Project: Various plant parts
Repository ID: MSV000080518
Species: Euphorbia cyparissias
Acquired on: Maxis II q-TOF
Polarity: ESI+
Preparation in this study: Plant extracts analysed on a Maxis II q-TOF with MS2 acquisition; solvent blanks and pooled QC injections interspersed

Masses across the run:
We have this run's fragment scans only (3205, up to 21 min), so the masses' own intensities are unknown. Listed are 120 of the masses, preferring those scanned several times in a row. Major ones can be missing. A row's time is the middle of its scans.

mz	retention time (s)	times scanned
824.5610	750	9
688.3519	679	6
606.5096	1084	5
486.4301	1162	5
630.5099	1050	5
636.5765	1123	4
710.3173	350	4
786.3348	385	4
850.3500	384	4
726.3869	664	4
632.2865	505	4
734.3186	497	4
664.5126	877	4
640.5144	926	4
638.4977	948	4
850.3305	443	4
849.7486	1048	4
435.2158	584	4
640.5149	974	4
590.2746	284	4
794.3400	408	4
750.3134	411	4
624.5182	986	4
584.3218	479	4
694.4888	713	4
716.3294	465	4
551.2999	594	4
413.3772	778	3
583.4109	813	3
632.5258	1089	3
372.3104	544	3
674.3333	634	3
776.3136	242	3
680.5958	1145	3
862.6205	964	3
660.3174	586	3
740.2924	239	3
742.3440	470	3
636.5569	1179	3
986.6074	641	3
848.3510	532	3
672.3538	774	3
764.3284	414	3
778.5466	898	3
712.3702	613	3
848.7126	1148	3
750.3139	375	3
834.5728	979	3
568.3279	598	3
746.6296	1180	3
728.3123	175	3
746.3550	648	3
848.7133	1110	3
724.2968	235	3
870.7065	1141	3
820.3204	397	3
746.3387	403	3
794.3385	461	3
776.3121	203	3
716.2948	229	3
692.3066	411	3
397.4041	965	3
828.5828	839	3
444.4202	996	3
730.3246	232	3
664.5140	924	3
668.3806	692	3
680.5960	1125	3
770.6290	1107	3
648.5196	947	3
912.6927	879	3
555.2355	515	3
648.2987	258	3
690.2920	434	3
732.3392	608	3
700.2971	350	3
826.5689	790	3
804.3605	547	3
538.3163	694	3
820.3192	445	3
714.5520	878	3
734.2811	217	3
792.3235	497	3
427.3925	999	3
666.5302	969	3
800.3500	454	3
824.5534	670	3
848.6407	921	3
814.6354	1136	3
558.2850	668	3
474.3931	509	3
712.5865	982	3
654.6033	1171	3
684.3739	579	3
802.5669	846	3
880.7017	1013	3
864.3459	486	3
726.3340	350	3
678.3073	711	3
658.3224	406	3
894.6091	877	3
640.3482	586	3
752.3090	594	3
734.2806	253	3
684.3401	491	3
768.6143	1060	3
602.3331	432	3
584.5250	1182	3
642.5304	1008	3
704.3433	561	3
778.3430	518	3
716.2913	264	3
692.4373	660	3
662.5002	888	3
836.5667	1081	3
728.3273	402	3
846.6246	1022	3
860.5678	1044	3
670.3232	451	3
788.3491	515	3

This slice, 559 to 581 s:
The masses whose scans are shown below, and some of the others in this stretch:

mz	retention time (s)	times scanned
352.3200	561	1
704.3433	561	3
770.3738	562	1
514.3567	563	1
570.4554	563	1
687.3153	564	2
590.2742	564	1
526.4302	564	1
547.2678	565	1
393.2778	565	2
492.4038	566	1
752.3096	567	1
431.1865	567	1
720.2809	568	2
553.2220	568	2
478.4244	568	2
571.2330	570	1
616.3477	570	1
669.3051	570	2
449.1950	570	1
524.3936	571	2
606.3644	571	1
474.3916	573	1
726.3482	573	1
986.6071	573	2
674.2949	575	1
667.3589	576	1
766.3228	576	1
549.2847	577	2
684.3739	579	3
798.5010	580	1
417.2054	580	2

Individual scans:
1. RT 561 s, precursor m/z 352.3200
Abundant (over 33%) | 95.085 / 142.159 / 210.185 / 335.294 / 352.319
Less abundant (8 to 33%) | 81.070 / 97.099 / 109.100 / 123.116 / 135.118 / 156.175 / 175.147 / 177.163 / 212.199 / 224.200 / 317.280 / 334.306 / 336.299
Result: The ion is C22H42NO2+.
Fragment ions: 81.070 C6H9+; 95.085 C7H11+; 109.100 C8H13+; 123.116 C9H15+; 135.118 C10H15+; 142.159 C9H20N+; 156.175 C10H22N+; 175.147 C13H19+; 177.163 C13H21+; 210.185 C13H24NO+; 224.200 C14H26NO+; 335.294 C22H39O2+ (loss of NH3); 352.319 C22H42NO2+ (precursor)

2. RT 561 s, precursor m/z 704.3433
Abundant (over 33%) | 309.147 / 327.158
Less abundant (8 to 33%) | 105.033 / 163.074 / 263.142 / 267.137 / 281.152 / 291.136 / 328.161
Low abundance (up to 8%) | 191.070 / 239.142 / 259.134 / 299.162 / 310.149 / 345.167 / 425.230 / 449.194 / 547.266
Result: Tentatively CC1=CC23C(=O)C(C=C(CO)C(O)C2(O)C1OC(=O)c1ccccc1)C1C(C)(COC(=O)c2ccccc2)C1(OC(=O)C(C)C(C)C)CC3C or a related isomer (C40H46O10, [M+NH4]+). Class: Prenol lipids.
Fragment ions: 105.033 C7H5O+; 163.074 C10H11O2+; 191.070 C11H11O3+; 239.142 C17H19O+; 259.134 C16H19O3+; 263.142 C19H19O+; 267.137 C18H19O2+; 281.152 C19H21O2+; 291.136 C20H19O2+; 299.162 C19H23O3+; 309.147 C20H21O3+; 327.158 C20H23O4+; 345.167 C27H21+; 425.230 C26H33O5+; 449.194 C27H29O6+; 547.266 C33H39O7+

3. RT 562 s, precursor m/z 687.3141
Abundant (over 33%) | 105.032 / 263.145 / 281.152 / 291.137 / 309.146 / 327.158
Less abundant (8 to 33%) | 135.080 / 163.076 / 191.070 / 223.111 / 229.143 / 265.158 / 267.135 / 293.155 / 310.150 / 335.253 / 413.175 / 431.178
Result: Appears at about the same time as scan 2, and together they fit one molecule, C40H46O10, as [M+NH4]+ there and [M+H]+ here. That would make the ion C40H47O10+.
Fragment ions: 105.032 C7H5O+; 135.080 C9H11O+; 163.076 C10H11O2+; 191.070 C11H11O3+; 223.111 C16H15O+; 229.143 C12H21O4+; 263.145 C19H19O+; 265.158 C19H21O+; 281.152 C19H21O2+; 291.137 C20H19O2+; 293.155 C20H21O2+; 309.146 C20H21O3+; 327.158 C20H23O4+; 413.175 C27H25O4+

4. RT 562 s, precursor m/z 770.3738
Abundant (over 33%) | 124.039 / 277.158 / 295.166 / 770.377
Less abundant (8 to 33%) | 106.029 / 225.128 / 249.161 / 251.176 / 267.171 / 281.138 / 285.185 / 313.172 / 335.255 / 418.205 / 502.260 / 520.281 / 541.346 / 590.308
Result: Precursor loses C6H12O6 to 590.308. Formula: undetermined. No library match.

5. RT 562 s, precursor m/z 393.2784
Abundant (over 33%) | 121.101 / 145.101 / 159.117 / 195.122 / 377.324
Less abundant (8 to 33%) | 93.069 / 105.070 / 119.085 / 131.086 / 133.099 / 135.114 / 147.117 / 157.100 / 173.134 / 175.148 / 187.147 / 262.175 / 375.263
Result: Tentative composition C27H37O2+.
Fragment ions: 93.069 C7H9+; 105.070 C8H9+; 119.085 C9H11+; 121.101 C9H13+; 131.086 C10H11+; 145.101 C11H13+; 147.117 C11H15+; 159.117 C12H15+; 173.134 C13H17+; 175.148 C13H19+; 187.147 C14H19+
Possible structures for C27H36O2 [M+H]+ (probability): 3-hydroxy-10'-apo-alpha-carotenal, CC(C=CC=O)=CC=CC=C(C)C=CC=C(C)C=CC1C(C)=CC(O)CC1(C)C (0.37); something else (0.63)

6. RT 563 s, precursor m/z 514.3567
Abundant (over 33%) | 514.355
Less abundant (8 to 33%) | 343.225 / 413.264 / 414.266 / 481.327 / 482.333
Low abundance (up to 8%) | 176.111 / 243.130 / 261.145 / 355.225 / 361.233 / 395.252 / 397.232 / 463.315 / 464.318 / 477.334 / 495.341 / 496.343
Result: Tentative composition C24H52NO10+. This spectrum alone may not be enough to confirm it.
Fragment ions: 482.333 C23H48NO9+ (loss of CH4O); 514.355 C24H52NO10+ (precursor)

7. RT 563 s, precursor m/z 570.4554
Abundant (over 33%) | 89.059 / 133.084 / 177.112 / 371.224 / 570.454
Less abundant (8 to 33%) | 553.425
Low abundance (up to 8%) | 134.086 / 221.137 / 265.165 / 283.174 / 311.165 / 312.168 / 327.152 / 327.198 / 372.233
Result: Tentative composition C29H64NO9+. This spectrum alone may not be enough to confirm it.

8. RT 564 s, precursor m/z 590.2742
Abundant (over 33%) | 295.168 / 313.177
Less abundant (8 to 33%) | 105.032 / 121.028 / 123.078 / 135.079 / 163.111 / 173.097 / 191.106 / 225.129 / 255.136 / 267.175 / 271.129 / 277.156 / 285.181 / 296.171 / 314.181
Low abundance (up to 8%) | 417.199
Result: Formula: undetermined. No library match.

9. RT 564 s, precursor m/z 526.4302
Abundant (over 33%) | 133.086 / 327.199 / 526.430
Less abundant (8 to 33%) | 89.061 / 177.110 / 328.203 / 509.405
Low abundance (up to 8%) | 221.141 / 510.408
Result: Likely formula C27H56O8 ([M+NH4]+, ion C27H60NO8+). Class: Organooxygen compounds.
Fragment ions: 327.199 C14H31O8+; 509.405 C27H57O8+ (loss of NH3); 526.430 C27H60NO8+ (precursor)

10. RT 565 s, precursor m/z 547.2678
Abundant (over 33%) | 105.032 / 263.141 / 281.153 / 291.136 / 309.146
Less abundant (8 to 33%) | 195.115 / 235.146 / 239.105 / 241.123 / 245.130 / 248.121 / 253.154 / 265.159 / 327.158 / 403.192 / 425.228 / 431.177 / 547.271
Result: Tentative composition C33H39O7+. Class: Prenol lipids.
Fragment ions: 105.032 C7H5O+; 241.123 C16H17O2+; 248.121 C18H16O+•; 265.159 C19H21O+; 281.153 C19H21O2+; 291.136 C20H19O2+; 309.146 C20H21O3+; 327.158 C20H23O4+; 403.192 C26H27O4+; 547.271 C33H39O7+ (precursor)

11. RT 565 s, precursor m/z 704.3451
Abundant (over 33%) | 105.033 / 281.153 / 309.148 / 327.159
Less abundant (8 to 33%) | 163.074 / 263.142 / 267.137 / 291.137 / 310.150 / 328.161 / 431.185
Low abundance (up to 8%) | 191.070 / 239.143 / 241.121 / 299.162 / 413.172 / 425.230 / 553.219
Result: Tentatively CC1=CC23C(=O)C(C=C(CO)C(O)C2(O)C1OC(=O)c1ccccc1)C1C(C)(COC(=O)c2ccccc2)C1(OC(=O)C(C)C(C)C)CC3C or a related isomer (C40H46O10, [M+NH4]+). Class: Prenol lipids.
Fragment ions: 105.033 C7H5O+; 163.074 C10H11O2+; 191.070 C11H11O3+; 239.143 C17H19O+; 241.121 C16H17O2+; 263.142 C19H19O+; 267.137 C18H19O2+; 281.153 C19H21O2+; 291.137 C20H19O2+; 299.162 C19H23O3+; 309.148 C20H21O3+; 327.159 C20H23O4+; 413.172 C27H25O4+; 425.230 C26H33O5+; 431.185 C27H27O5+

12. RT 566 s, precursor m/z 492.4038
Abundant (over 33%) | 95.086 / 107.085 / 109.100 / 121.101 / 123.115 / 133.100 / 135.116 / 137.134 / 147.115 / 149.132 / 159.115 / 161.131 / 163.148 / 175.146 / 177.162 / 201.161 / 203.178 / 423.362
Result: Likely formula C30H50O4 ([M+NH4]+, ion C30H54NO4+).
Fragment ions: 95.086 C7H11+; 107.085 C8H11+; 109.100 C8H13+; 121.101 C9H13+; 135.116 C10H15+; 149.132 C11H17+; 161.131 C12H17+; 163.148 C12H19+

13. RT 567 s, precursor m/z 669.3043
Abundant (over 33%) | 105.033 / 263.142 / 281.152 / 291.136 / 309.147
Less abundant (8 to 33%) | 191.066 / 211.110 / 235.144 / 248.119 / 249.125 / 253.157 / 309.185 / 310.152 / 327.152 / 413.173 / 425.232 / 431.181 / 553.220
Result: The ion is C40H45O9+. Class: Prenol lipids.
Fragment ions: 105.033 C7H5O+; 211.110 C15H15O+; 248.119 C18H16O+•; 249.125 C18H17O+; 253.157 C18H21O+; 263.142 C19H19O+; 281.152 C19H21O2+; 291.136 C20H19O2+; 309.147 C20H21O3+; 309.185 C21H25O2+; 413.173 C27H25O4+; 425.232 C26H33O5+; 553.220 C34H33O7+

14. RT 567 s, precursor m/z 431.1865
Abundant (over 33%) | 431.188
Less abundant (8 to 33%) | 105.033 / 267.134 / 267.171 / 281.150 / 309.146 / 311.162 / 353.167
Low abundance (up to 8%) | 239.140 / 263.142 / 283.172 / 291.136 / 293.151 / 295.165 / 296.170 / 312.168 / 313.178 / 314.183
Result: Tentative composition C27H27O5+. Another ion of the same compound would help confirm this.

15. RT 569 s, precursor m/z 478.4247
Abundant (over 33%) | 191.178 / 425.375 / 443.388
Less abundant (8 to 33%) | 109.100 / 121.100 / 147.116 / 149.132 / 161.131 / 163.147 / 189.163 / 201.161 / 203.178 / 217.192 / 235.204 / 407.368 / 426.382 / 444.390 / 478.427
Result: Tentatively Cabraleadiol, CC(C)(O)C1CCC(C)(C2CCC3(C)C2CCC2C4(C)CCC(O)C(C)(C)C4CCC23C)O1 or a related isomer (C30H52O3, [M+NH4]+).
Fragment ions: 109.100 C8H13+; 147.116 C11H15+; 149.132 C11H17+; 163.147 C12H19+; 189.163 C14H21+; 191.178 C14H23+; 203.178 C15H23+; 235.204 C16H27O+; 407.368 C30H47+; 425.375 C30H49O+ (loss of 2 H2O + NH3); 443.388 C30H51O2+ (loss of H2O + NH3); 478.427 C30H56NO3+ (precursor)
Possible structures for C30H52O3 [M+NH4]+ (probability): Cabraleadiol, CC(C)(O)C1CCC(C)(C2CCC3(C)C2CCC2C4(C)CCC(O)C(C)(C)C4CCC23C)O1 (0.18); C=C(CCC(O)C(C)(C)O)C1CCC2(C)C1CCC1C3(C)CCC(O)C(C)(C)C3CCC12C (0.04); Protopanaxadiol, CC(C)=CCCC(C)(O)C1CCC2(C)C1C(O)CC1C3(C)CCC(O)C(C)(C)C3CCC12C (0.03); something else (0.75)

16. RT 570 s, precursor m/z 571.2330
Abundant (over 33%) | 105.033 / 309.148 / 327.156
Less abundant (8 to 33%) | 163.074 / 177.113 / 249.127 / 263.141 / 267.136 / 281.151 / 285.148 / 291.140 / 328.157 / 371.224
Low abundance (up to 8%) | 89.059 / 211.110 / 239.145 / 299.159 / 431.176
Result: Tentative composition C34H35O8+.
Fragment ions: 105.033 C7H5O+; 239.145 C17H19O+; 249.127 C18H17O+; 263.141 C19H19O+; 285.148 C18H21O3+; 291.140 C20H19O2+; 309.148 C20H21O3+

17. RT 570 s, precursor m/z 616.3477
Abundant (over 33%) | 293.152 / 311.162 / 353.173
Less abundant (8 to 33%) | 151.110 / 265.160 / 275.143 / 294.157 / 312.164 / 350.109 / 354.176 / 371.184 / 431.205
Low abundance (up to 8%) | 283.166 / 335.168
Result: Likely formula C34H46O9 ([M+NH4]+, ion C34H50NO9+). Class: Prenol lipids.
Fragment ions: 265.160 C19H21O+; 275.143 C20H19O+; 293.152 C20H21O2+; 311.162 C20H23O3+; 335.168 C15H27O8+; 353.173 C22H25O4+; 371.184 C22H27O5+; 431.205 C24H31O7+

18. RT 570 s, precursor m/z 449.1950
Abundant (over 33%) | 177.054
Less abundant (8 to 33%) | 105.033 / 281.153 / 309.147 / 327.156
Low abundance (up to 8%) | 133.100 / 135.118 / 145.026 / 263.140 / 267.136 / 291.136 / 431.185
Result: Likely formula C27H28O6 ([M+H]+, ion C27H29O6+).
Fragment ions: 105.033 C7H5O+; 133.100 C10H13+; 177.054 C10H9O3+; 281.153 C19H21O2+; 291.136 C20H19O2+; 309.147 C20H21O3+; 431.185 C27H27O5+ (loss of H2O)

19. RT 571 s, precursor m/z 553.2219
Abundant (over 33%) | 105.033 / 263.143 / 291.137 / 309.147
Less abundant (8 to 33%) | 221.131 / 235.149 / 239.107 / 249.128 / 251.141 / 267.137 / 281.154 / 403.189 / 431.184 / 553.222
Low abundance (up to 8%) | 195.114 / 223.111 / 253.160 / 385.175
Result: The ion is C34H33O7+.
Fragment ions: 105.033 C7H5O+; 221.131 C17H17+; 223.111 C16H15O+; 235.149 C18H19+; 239.107 C16H15O2+; 249.128 C18H17O+; 253.160 C18H21O+; 263.143 C19H19O+; 267.137 C18H19O2+; 281.154 C19H21O2+; 291.137 C20H19O2+; 309.147 C20H21O3+; 403.189 C26H27O4+; 431.184 C27H27O5+; 553.222 C34H33O7+ (precursor)
Possible structures for C34H34O8 [M+H-H2O]+ (probability): CC1=C2C3OC34CCC3C(C)(COC(=O)c5ccccc5)C(OC(=O)c5ccccc5)CCC3(C)C4C3OC23OC1=O (0.04); CC1c2ccoc2CC2C1C(OC(=O)c1ccccc1)C(OC(=O)c1ccccc1)C1(O)C(C)(C(=O)O)C=CCC21C (0.04); C=C(C)C12OC3(c4ccccc4)OC1C1C=C(CO)CC4(O)C(=O)C(C)=CC4C1(O3)C(C)C2OC(=O)c1ccccc1 (in silico) (0.03); something else (0.89)

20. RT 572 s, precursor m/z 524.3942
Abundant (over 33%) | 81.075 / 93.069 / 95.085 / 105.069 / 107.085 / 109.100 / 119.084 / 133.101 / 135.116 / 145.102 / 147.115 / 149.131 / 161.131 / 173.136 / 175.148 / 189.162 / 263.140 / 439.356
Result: The ion is C30H54NO6+.

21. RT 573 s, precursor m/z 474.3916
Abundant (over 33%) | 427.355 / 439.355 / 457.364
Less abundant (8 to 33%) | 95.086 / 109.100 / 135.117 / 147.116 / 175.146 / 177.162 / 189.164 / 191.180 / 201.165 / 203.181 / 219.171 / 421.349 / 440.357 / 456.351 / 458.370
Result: Likely formula C30H48O3 ([M+NH4]+, ion C30H52NO3+).

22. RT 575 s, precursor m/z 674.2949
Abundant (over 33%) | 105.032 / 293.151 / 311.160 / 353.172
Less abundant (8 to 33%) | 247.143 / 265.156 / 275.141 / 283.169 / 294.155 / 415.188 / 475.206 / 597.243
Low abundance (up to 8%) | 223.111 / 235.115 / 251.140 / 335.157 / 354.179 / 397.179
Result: Likely formula C38H40O10 ([M+NH4]+, ion C38H44NO10+). Class: Prenol lipids.
Fragment ions: 105.032 C7H5O+; 223.111 C16H15O+; 275.141 C20H19O+; 283.169 C19H23O2+; 293.151 C20H21O2+; 353.172 C22H25O4+; 397.179 C27H25O3+; 415.188 C27H27O4+; 597.243 C36H37O8+ (loss of C2H7NO2)

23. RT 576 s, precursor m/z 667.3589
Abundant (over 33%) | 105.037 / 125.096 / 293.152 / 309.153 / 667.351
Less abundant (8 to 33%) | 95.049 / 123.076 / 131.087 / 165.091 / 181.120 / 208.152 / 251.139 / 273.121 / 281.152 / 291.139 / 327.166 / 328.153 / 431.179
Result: Low-mass fragments fit 131.087 C10H11+. Formula: undetermined. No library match.

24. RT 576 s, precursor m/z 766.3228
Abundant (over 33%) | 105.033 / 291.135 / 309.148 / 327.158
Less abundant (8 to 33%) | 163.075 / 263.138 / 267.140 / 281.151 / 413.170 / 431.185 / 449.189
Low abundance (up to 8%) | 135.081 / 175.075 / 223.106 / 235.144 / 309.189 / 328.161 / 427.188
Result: Tentative composition C37H52NO16+.
Fragment ions: 105.033 C7H5O+; 135.081 C9H11O+; 163.075 C10H11O2+; 175.075 C11H11O2+; 267.140 C18H19O2+; 309.148 C20H21O3+; 309.189 C14H29O7+; 327.158 C20H23O4+; 413.170 C19H27NO9+•

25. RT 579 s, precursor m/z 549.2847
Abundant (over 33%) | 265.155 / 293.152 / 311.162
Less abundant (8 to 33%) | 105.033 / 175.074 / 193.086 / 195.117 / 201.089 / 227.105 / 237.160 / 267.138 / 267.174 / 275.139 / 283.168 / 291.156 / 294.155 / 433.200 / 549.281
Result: The ion is C33H41O7+. Class: Prenol lipids.
Fragment ions: 105.033 C7H5O+; 175.074 C11H11O2+; 193.086 C11H13O3+; 195.117 C15H15+; 227.105 C15H15O2+; 267.138 C18H19O2+; 267.174 C19H23O+; 283.168 C19H23O2+; 293.152 C20H21O2+; 311.162 C20H23O3+; 433.200 C27H29O5+; 549.281 C33H41O7+ (precursor)

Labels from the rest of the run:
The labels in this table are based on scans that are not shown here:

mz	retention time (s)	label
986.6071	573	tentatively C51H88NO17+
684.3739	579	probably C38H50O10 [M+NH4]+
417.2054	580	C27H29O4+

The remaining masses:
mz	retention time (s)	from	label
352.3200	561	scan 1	C22H42NO2+
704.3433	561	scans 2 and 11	tentatively CC1=CC23C(=O)C(C=C(CO)C(O)C2(O)C1OC(=O)c1ccccc1)C1C(C)(COC(=O)c2ccccc2)C1(OC(=O)C(C)C(C)C)CC3C or an isomer, C40H46O10 [M+NH4]+
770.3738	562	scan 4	not assigned
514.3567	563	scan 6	tentatively C24H52NO10+
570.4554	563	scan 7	tentatively C29H64NO9+
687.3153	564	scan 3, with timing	probably [M+H]+ of the molecule that gives 704.3433 (C40H46O10)
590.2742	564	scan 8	not assigned
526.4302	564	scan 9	probably C27H56O8 [M+NH4]+
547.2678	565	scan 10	tentatively C33H39O7+
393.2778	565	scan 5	tentatively C27H37O2+
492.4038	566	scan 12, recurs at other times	probably C30H50O4 [M+NH4]+ (perhaps background, or a peak's tail)
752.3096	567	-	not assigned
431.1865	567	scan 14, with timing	probably [M+H-H2O]+ of the molecule that gives 449.1950 (C27H28O6)
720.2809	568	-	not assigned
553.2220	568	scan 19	C34H33O7+
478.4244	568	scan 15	tentatively Cabraleadiol or an isomer, C30H52O3 [M+NH4]+
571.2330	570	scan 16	tentatively C34H35O8+
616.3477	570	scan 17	probably C34H46O9 [M+NH4]+
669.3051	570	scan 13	C40H45O9+
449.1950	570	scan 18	probably C27H28O6 [M+H]+
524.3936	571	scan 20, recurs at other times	probably C30H54NO6+ (perhaps background, or a peak's tail)
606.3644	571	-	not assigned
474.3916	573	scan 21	probably C30H48O3 [M+NH4]+
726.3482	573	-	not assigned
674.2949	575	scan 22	probably C38H40O10 [M+NH4]+
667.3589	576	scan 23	not assigned
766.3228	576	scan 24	tentatively C37H52NO16+
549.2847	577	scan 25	C33H41O7+
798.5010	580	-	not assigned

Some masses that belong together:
- At 561 s, 2 masses probably come from one molecule, tentatively CC1=CC23C(=O)C(C=C(CO)C(O)C2(O)C1OC(=O)c1ccccc1)C1C(C)(COC(=O)c2ccccc2)C1(OC(=O)C(C)C(C)C)CC3C or an isomer (C40H46O10): 704.3433 [M+NH4]+ and 687.3153 [M+H]+.
- At 570 s, 2 masses probably come from one molecule, C27H28O6: 449.1950 [M+H]+ and 431.1865 [M+H-H2O]+.